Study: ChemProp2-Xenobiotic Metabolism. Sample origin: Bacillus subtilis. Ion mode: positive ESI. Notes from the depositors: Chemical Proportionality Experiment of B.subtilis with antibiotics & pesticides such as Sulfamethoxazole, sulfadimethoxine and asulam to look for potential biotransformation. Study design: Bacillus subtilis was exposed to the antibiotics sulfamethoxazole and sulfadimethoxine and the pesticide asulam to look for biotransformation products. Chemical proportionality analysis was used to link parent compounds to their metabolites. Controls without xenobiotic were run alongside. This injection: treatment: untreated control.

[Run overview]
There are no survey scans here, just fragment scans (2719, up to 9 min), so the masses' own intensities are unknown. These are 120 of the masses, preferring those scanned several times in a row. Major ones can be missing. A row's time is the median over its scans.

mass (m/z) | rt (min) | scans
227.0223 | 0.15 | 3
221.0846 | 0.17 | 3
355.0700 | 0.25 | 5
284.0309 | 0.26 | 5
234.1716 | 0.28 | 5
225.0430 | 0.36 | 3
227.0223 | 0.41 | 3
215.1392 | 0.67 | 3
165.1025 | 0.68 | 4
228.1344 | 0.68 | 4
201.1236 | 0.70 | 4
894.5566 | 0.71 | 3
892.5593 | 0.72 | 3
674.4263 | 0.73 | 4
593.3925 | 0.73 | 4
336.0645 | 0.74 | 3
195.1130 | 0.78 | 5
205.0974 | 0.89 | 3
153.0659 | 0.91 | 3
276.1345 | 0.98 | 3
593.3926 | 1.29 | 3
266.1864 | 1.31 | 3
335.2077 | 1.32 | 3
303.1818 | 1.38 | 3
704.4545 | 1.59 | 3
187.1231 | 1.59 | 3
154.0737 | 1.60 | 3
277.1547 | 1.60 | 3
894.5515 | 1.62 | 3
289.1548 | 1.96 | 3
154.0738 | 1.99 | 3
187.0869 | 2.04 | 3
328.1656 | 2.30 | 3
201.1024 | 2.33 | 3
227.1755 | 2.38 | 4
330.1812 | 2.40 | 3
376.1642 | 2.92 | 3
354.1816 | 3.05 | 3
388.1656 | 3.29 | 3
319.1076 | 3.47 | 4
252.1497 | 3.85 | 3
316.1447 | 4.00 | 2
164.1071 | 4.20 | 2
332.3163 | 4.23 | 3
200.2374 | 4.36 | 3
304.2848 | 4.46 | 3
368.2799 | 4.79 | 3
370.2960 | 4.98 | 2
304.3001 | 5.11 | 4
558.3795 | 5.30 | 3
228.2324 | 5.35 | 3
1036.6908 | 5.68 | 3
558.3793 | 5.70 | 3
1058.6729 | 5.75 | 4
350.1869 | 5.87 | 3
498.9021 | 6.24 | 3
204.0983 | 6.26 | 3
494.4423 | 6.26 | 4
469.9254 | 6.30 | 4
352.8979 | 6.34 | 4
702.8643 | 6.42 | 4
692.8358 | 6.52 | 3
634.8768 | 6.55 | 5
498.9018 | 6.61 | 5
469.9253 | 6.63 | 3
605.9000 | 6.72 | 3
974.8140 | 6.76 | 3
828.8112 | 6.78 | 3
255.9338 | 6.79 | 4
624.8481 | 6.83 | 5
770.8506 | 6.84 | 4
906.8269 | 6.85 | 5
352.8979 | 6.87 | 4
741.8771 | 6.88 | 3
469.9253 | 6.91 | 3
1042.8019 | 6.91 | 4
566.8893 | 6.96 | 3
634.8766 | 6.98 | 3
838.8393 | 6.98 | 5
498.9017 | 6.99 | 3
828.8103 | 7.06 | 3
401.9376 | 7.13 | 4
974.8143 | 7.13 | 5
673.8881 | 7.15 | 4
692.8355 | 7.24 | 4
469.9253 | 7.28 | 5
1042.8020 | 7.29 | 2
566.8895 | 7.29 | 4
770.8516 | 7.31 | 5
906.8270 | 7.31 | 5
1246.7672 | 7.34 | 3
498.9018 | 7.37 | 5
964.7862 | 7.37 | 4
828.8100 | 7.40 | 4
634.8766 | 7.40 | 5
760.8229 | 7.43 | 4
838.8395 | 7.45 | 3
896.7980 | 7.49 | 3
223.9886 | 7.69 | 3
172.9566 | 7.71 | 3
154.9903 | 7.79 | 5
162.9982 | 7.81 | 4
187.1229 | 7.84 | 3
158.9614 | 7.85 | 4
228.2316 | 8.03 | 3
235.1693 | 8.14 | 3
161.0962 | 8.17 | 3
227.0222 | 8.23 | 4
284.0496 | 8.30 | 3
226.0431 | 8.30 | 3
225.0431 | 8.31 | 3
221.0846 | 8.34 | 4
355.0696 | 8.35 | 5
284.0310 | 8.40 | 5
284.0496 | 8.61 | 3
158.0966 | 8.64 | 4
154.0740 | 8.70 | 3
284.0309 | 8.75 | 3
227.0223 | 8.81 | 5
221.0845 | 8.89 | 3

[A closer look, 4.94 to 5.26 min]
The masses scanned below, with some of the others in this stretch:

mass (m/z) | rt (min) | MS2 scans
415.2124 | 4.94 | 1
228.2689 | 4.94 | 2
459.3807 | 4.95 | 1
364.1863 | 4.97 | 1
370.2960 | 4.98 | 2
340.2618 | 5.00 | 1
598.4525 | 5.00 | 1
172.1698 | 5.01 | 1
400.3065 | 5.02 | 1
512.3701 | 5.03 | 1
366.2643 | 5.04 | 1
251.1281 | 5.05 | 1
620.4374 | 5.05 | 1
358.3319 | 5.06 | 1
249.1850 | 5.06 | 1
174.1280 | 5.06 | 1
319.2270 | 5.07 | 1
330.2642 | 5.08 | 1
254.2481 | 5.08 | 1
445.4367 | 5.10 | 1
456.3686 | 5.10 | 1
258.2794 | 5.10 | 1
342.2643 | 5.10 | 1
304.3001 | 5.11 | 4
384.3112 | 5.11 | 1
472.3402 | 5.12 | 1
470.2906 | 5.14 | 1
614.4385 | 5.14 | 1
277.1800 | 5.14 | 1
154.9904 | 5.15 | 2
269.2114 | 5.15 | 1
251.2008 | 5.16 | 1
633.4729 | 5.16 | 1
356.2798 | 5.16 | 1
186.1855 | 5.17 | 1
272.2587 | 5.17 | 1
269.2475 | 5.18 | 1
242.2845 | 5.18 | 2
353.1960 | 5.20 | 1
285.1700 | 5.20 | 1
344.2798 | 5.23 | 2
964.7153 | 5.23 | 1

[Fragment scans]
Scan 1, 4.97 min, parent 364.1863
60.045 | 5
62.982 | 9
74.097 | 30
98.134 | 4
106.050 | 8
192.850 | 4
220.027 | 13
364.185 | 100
Low-mass fragments fit 106.050 C3H8NO3+, 60.045 C2H6NO+. Formula: undetermined. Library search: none.

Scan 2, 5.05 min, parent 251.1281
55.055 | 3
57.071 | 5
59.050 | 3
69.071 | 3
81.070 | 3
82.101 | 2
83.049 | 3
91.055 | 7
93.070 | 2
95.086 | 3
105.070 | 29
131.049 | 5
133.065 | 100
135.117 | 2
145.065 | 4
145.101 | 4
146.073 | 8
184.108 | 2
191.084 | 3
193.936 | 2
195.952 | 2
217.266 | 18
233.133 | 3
Likely formula C14H18O4 ([M+H]+, ion C14H19O4+). (p = 0.70).
Peaks: 57.071 C4H9+; 91.055 C7H7+; 105.070 C8H9+; 131.049 C9H7O+; 133.065 C9H9O+; 145.065 C10H9O+; 145.101 C11H13+

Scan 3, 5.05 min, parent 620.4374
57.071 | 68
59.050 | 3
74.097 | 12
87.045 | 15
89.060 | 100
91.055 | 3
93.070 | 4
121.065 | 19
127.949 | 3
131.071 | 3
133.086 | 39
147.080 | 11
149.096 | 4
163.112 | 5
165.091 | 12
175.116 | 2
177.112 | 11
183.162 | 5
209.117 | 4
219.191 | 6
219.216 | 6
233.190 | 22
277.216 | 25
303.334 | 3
Likely formula C32H58O10 ([M+NH4]+, ion C32H62NO10+). (p = 0.96).
Peaks: 57.071 C4H9+; 87.045 C4H7O2+; 89.060 C4H9O2+; 93.070 C7H9+; 121.065 C8H9O+; 133.086 C6H13O3+; 147.080 C10H11O+; 149.096 C10H13O+; 163.112 C11H15O+; 165.091 C10H13O2+; 177.112 C8H17O4+; 209.117 C12H17O3+; 233.190 C16H25O+; 277.216 C18H29O2+
Chance of each structure for C32H58O10 [M+NH4]+: 0.48 Igepal CA, CC(C)(C)CC(C)(C)c1ccc(OCCOCCOCCOCCOCCOCCOCCOCCOCCO)cc1; 0.10 CCCCCCCCc1ccc(OCCOCCOCCOCCOCCOCCOCCOCCOCCO)cc1; 0.42 none of these

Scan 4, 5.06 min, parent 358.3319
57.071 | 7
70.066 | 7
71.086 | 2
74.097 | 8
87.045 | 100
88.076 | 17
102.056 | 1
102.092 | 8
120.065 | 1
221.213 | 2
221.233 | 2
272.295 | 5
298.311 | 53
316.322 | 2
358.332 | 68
Ion formula probably C21H44NO3+. (p = 0.52).
Peaks: 57.071 C4H9+; 70.066 C4H8N+; 74.097 C4H12N+; 87.045 C4H7O2+; 88.076 C4H10NO+; 102.092 C5H12NO+; 272.295 C17H38NO+ (C4H6O2 lost); 298.311 C19H40NO+ (C2H4O2 lost); 358.332 precursor
Chance of each structure for C21H43NO3 [M+H]+: 0.10 CCCCCCCCCCCCCCCN(CCO)CCOC(C)=O (in silico); 0.90 none of these

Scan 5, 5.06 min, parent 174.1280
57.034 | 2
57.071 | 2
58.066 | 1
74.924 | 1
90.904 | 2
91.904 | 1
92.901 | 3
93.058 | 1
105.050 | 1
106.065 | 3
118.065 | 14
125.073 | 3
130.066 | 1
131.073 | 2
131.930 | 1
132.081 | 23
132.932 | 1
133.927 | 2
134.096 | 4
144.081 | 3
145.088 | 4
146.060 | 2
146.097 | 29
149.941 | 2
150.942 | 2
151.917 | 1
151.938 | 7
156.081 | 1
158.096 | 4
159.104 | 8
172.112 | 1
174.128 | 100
Composition C12H16N+; not identified further. (p = 1.00).
Peaks: 57.071 C4H9+; 106.065 C7H8N+ (C5H8 lost); 118.065 C8H8N+ (C4H8 lost); 132.081 C9H10N+ (C3H6 lost); 134.096 C9H12N+ (C3H4 lost); 144.081 C10H10N+ (C2H6 lost); 145.088 C10H11N+•; 146.097 C10H12N+ (C2H4 lost); 158.096 C11H12N+ (CH4 lost); 159.104 C11H13N+•; 174.128 precursor

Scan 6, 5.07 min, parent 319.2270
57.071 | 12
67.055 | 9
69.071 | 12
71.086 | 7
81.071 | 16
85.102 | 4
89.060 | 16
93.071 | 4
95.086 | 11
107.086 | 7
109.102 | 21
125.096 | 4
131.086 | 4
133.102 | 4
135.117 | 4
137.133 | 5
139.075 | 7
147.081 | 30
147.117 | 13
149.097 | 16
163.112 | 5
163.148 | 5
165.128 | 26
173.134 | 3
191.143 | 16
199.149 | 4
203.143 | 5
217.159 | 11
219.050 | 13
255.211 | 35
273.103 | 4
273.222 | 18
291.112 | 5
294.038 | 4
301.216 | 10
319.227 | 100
Composition C20H31O3+; not identified further. (p = 1.00).
Peaks: 57.071 C4H9+; 67.055 C5H7+; 69.071 C5H9+; 71.086 C5H11+; 81.071 C6H9+; 85.102 C6H13+; 93.071 C7H9+; 95.086 C7H11+; 107.086 C8H11+; 109.102 C8H13+; 125.096 C8H13O+; 131.086 C10H11+; 133.102 C10H13+; 135.117 C10H15+; 137.133 C10H17+; 139.075 C8H11O2+; 147.081 C10H11O+; 147.117 C11H15+; 149.097 C10H13O+; 163.112 C11H15O+; 163.148 C12H19+; 165.128 C11H17O+; 191.143 C13H19O+; 199.149 C15H19+; 203.143 C14H19O+; 217.159 C15H21O+; 255.211 C19H27+ (CH2O2 + H2O lost); 273.222 C19H29O+ (CH2O2 lost); 301.216 C20H29O2+ (H2O lost); 319.227 precursor

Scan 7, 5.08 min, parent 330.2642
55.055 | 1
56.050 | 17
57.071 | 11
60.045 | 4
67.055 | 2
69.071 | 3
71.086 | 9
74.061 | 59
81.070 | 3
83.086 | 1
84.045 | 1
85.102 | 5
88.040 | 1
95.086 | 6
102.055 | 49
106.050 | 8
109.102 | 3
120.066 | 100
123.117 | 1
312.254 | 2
Likely formula C18H35NO4 ([M+H]+, ion C18H36NO4+). (p = 0.98).
Peaks: 56.050 C3H6N+; 57.071 C4H9+; 60.045 C2H6NO+; 71.086 C5H11+; 74.061 C3H8NO+; 85.102 C6H13+; 95.086 C7H11+; 102.055 C4H8NO2+; 106.050 C3H8NO3+; 120.066 C4H10NO3+

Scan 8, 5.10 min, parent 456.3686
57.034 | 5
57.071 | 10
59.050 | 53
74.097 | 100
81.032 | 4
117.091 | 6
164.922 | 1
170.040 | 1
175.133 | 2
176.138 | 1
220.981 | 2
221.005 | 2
Ion formula probably C26H50NO5+. (p = 0.83).
Peaks: 57.034 C3H5O+; 57.071 C4H9+; 59.050 C3H7O+; 74.097 C4H12N+; 117.091 C6H13O2+

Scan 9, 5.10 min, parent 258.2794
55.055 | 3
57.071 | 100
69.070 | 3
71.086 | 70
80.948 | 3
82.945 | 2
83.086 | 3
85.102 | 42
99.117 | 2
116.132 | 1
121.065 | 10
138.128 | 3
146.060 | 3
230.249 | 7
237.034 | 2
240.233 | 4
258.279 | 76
Composition C16H36NO+; not identified further. (p = 1.00).
Peaks: 57.071 C4H9+; 71.086 C5H11+; 85.102 C6H13+; 230.249 C14H32NO+ (C2H4 lost); 258.279 precursor

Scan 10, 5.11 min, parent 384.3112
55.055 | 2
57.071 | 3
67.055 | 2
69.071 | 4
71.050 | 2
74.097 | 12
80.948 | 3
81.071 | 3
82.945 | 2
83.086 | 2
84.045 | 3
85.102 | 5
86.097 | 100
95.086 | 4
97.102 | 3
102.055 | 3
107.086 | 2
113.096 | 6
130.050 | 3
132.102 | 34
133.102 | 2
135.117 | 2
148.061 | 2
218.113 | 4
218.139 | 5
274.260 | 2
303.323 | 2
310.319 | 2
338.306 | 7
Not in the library, but it fragments like FA 14:1 amide of leucine offset by +44.0262 = +C2H4O. (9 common, 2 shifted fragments) Likely C22H41NO4, observed as [M+H]+. The scaffold is a hypothesis.
Peaks: 55.055 C4H7+; 67.055 C5H7+; 69.071 C5H9+; 81.071 C6H9+; 83.086 C6H11+; 86.097 C5H12N+; 95.086 C7H11+; 97.102 C7H13+; 107.086 C8H11+; 113.096 C7H13O+; 132.102 C6H14NO2+; 135.117 C10H15+; 338.306 C21H40NO2+ (CH2O2 lost)

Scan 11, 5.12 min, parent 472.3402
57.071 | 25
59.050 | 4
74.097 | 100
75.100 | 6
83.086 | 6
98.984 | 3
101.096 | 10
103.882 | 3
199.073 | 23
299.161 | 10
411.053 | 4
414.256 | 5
Low-mass fragments fit 101.096 C6H13O+, 83.086 C6H11+. Formula: undetermined. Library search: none.

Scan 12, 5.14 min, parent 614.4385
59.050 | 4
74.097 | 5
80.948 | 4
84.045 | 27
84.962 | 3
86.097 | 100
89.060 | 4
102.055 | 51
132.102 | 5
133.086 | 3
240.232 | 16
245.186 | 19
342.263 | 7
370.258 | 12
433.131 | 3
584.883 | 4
Likely formula C32H59N3O8 ([M+H]+, ion C32H60N3O8+). (p = 0.98).
Peaks: 74.097 C4H12N+; 84.045 C4H6NO+; 86.097 C5H12N+; 102.055 C4H8NO2+; 132.102 C6H14NO2+; 240.232 C15H30NO+; 245.186 C12H25N2O3+

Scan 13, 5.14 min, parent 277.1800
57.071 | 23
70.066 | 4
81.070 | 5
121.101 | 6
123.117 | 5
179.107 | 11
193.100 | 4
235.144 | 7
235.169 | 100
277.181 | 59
Composition C17H25O3+; not identified further. May be an in-source fragment. (p = 0.99).
Peaks: 57.071 C4H9+; 81.070 C6H9+; 121.101 C9H13+; 123.117 C9H15+; 179.107 C11H15O2+ (C6H10O lost); 235.169 C15H23O2+ (C2H2O lost); 277.181 precursor

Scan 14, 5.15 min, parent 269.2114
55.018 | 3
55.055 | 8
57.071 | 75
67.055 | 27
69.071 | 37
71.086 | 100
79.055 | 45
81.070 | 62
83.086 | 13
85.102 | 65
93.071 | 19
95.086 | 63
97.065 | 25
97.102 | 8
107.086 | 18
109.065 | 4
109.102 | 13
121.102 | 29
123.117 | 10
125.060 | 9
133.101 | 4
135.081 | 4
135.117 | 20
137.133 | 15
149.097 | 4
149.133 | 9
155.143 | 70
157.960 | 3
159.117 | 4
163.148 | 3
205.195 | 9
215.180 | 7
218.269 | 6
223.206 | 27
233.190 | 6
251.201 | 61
Composition C16H29O3+; not identified further. (p = 0.99).
Peaks: 55.055 C4H7+; 57.071 C4H9+; 67.055 C5H7+; 69.071 C5H9+; 71.086 C5H11+; 79.055 C6H7+; 81.070 C6H9+; 83.086 C6H11+; 85.102 C6H13+; 93.071 C7H9+; 95.086 C7H11+; 97.065 C6H9O+; 97.102 C7H13+; 107.086 C8H11+; 109.065 C7H9O+; 109.102 C8H13+; 121.102 C9H13+; 123.117 C9H15+; 125.060 C7H9O2+; 135.117 C10H15+; 137.133 C10H17+; 149.133 C11H17+; 155.143 C10H19O+; 205.195 C15H25+ (CH2O2 + H2O lost); 215.180 C16H23+ (3 H2O lost); 223.206 C15H27O+ (CH2O2 lost); 233.190 C16H25O+ (2 H2O lost); 251.201 C16H27O2+ (H2O lost)

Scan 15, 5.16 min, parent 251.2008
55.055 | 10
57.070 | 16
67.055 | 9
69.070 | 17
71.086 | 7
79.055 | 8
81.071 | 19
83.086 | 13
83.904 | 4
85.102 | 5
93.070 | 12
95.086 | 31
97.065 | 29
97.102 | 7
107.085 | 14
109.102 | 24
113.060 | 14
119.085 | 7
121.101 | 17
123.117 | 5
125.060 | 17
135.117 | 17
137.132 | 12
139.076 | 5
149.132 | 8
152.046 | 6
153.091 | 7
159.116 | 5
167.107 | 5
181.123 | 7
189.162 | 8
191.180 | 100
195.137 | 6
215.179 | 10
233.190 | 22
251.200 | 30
Likely Sclareolide, CC1(C)CCCC2(C)C1CCC1(C)OC(=O)CC12 (C16H26O2, [M+H]+). (p = 0.79).
Peaks: 55.055 C4H7+; 57.070 C4H9+; 67.055 C5H7+; 69.070 C5H9+; 71.086 C5H11+; 79.055 C6H7+; 81.071 C6H9+; 83.086 C6H11+; 85.102 C6H13+; 93.070 C7H9+; 95.086 C7H11+; 97.065 C6H9O+; 97.102 C7H13+; 107.085 C8H11+; 109.102 C8H13+; 113.060 C6H9O2+; 119.085 C9H11+; 121.101 C9H13+; 123.117 C9H15+; 125.060 C7H9O2+; 135.117 C10H15+; 137.132 C10H17+; 139.076 C8H11O2+; 149.132 C11H17+; 153.091 C9H13O2+ (C7H14 lost); 167.107 C10H15O2+ (C6H12 lost); 181.123 C11H17O2+ (C5H10 lost); 191.180 C14H23+ (C2H4O2 lost); 215.179 C16H23+ (2 H2O lost); 233.190 C16H25O+ (H2O lost); 251.200 precursor
Chance of each structure for C16H26O2 [M+H]+: 0.79 Sclareolide, CC1(C)CCCC2(C)C1CCC1(C)OC(=O)CC12; 0.21 none of these

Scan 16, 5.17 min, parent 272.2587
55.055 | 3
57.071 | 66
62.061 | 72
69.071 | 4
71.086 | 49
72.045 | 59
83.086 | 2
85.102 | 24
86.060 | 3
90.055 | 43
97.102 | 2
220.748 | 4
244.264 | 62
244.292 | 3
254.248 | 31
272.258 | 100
Fragments are those of a N-acylethanolamine. Mass fits NAE 14:0, C16H33NO2, as [M+H]+.
Peaks: 55.055 C4H7+; 57.071 C4H9+; 62.061 C2H8NO+; 69.071 C5H9+; 71.086 C5H11+; 72.045 C3H6NO+; 85.102 C6H13+; 86.060 C4H8NO+; 90.055 C3H8NO2+; 244.264 C15H34NO+ (CO lost); 254.248 C16H32NO+ (H2O lost); 272.258 precursor

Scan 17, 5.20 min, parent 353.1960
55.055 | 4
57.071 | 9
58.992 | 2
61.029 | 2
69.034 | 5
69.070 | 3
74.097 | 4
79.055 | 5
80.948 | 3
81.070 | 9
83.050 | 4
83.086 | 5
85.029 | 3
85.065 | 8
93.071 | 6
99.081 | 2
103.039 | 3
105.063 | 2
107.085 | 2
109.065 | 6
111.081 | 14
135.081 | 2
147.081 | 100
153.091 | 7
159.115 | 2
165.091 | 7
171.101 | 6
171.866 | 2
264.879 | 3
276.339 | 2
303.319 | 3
Likely formula C19H28O6 ([M+H]+, ion C19H29O6+). (p = 0.88).
Peaks: 57.071 C4H9+; 69.034 C4H5O+; 79.055 C6H7+; 81.070 C6H9+; 83.086 C6H11+; 85.065 C5H9O+; 93.071 C7H9+; 109.065 C7H9O+; 111.081 C7H11O+; 147.081 C10H11O+; 153.091 C9H13O2+; 165.091 C10H13O2+; 171.101 C9H15O3+

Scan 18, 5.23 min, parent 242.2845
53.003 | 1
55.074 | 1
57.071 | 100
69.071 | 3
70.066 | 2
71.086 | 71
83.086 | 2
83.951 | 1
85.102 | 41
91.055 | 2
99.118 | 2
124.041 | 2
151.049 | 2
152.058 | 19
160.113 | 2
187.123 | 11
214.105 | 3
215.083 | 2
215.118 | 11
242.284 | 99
Composition C16H36N+; not identified further. (p = 1.00). Likely class: Organonitrogen compounds.
Peaks: 57.071 C4H9+; 71.086 C5H11+; 85.102 C6H13+; 242.284 precursor

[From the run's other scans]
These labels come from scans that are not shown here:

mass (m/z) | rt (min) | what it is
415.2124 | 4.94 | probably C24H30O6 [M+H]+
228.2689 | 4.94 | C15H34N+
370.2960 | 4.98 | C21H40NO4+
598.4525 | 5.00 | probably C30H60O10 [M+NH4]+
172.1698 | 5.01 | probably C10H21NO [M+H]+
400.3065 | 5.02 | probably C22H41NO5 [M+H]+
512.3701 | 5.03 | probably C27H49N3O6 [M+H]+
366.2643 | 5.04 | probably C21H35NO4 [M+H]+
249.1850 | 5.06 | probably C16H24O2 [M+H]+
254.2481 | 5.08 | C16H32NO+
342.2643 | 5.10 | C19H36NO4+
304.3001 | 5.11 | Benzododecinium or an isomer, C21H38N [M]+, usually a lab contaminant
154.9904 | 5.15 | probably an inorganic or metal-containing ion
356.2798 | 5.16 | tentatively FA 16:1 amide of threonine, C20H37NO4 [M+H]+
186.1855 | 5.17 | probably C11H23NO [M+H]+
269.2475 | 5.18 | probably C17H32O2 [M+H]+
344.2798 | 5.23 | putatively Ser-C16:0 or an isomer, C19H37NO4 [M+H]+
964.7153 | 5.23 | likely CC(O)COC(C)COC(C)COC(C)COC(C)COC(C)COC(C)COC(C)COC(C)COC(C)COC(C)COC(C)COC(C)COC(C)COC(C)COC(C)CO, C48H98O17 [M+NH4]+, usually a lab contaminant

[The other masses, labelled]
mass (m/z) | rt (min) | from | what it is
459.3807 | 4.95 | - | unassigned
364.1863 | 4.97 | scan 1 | unassigned
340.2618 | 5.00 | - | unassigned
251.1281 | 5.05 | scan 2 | probably C14H18O4 [M+H]+
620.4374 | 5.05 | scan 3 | probably C32H58O10 [M+NH4]+
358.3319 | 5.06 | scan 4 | tentatively C21H44NO3+
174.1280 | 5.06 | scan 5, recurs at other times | C12H16N+ (perhaps background, or a peak's tail)
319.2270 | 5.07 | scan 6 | C20H31O3+
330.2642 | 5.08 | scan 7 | probably C18H35NO4 [M+H]+
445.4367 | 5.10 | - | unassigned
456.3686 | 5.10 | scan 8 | tentatively C26H50NO5+
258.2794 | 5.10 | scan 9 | C16H36NO+
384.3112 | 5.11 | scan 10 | probably C22H41NO4 [M+H]+
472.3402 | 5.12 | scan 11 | unassigned
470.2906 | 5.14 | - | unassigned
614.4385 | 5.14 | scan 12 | probably C32H59N3O8 [M+H]+
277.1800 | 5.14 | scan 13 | C17H25O3+
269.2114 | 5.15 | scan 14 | C16H29O3+
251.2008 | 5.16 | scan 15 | likely Sclareolide, C16H26O2 [M+H]+
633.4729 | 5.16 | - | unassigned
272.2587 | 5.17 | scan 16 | NAE 14:0, C16H33NO2 [M+H]+
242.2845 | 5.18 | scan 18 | C16H36N+
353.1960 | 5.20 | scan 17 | probably C19H28O6 [M+H]+
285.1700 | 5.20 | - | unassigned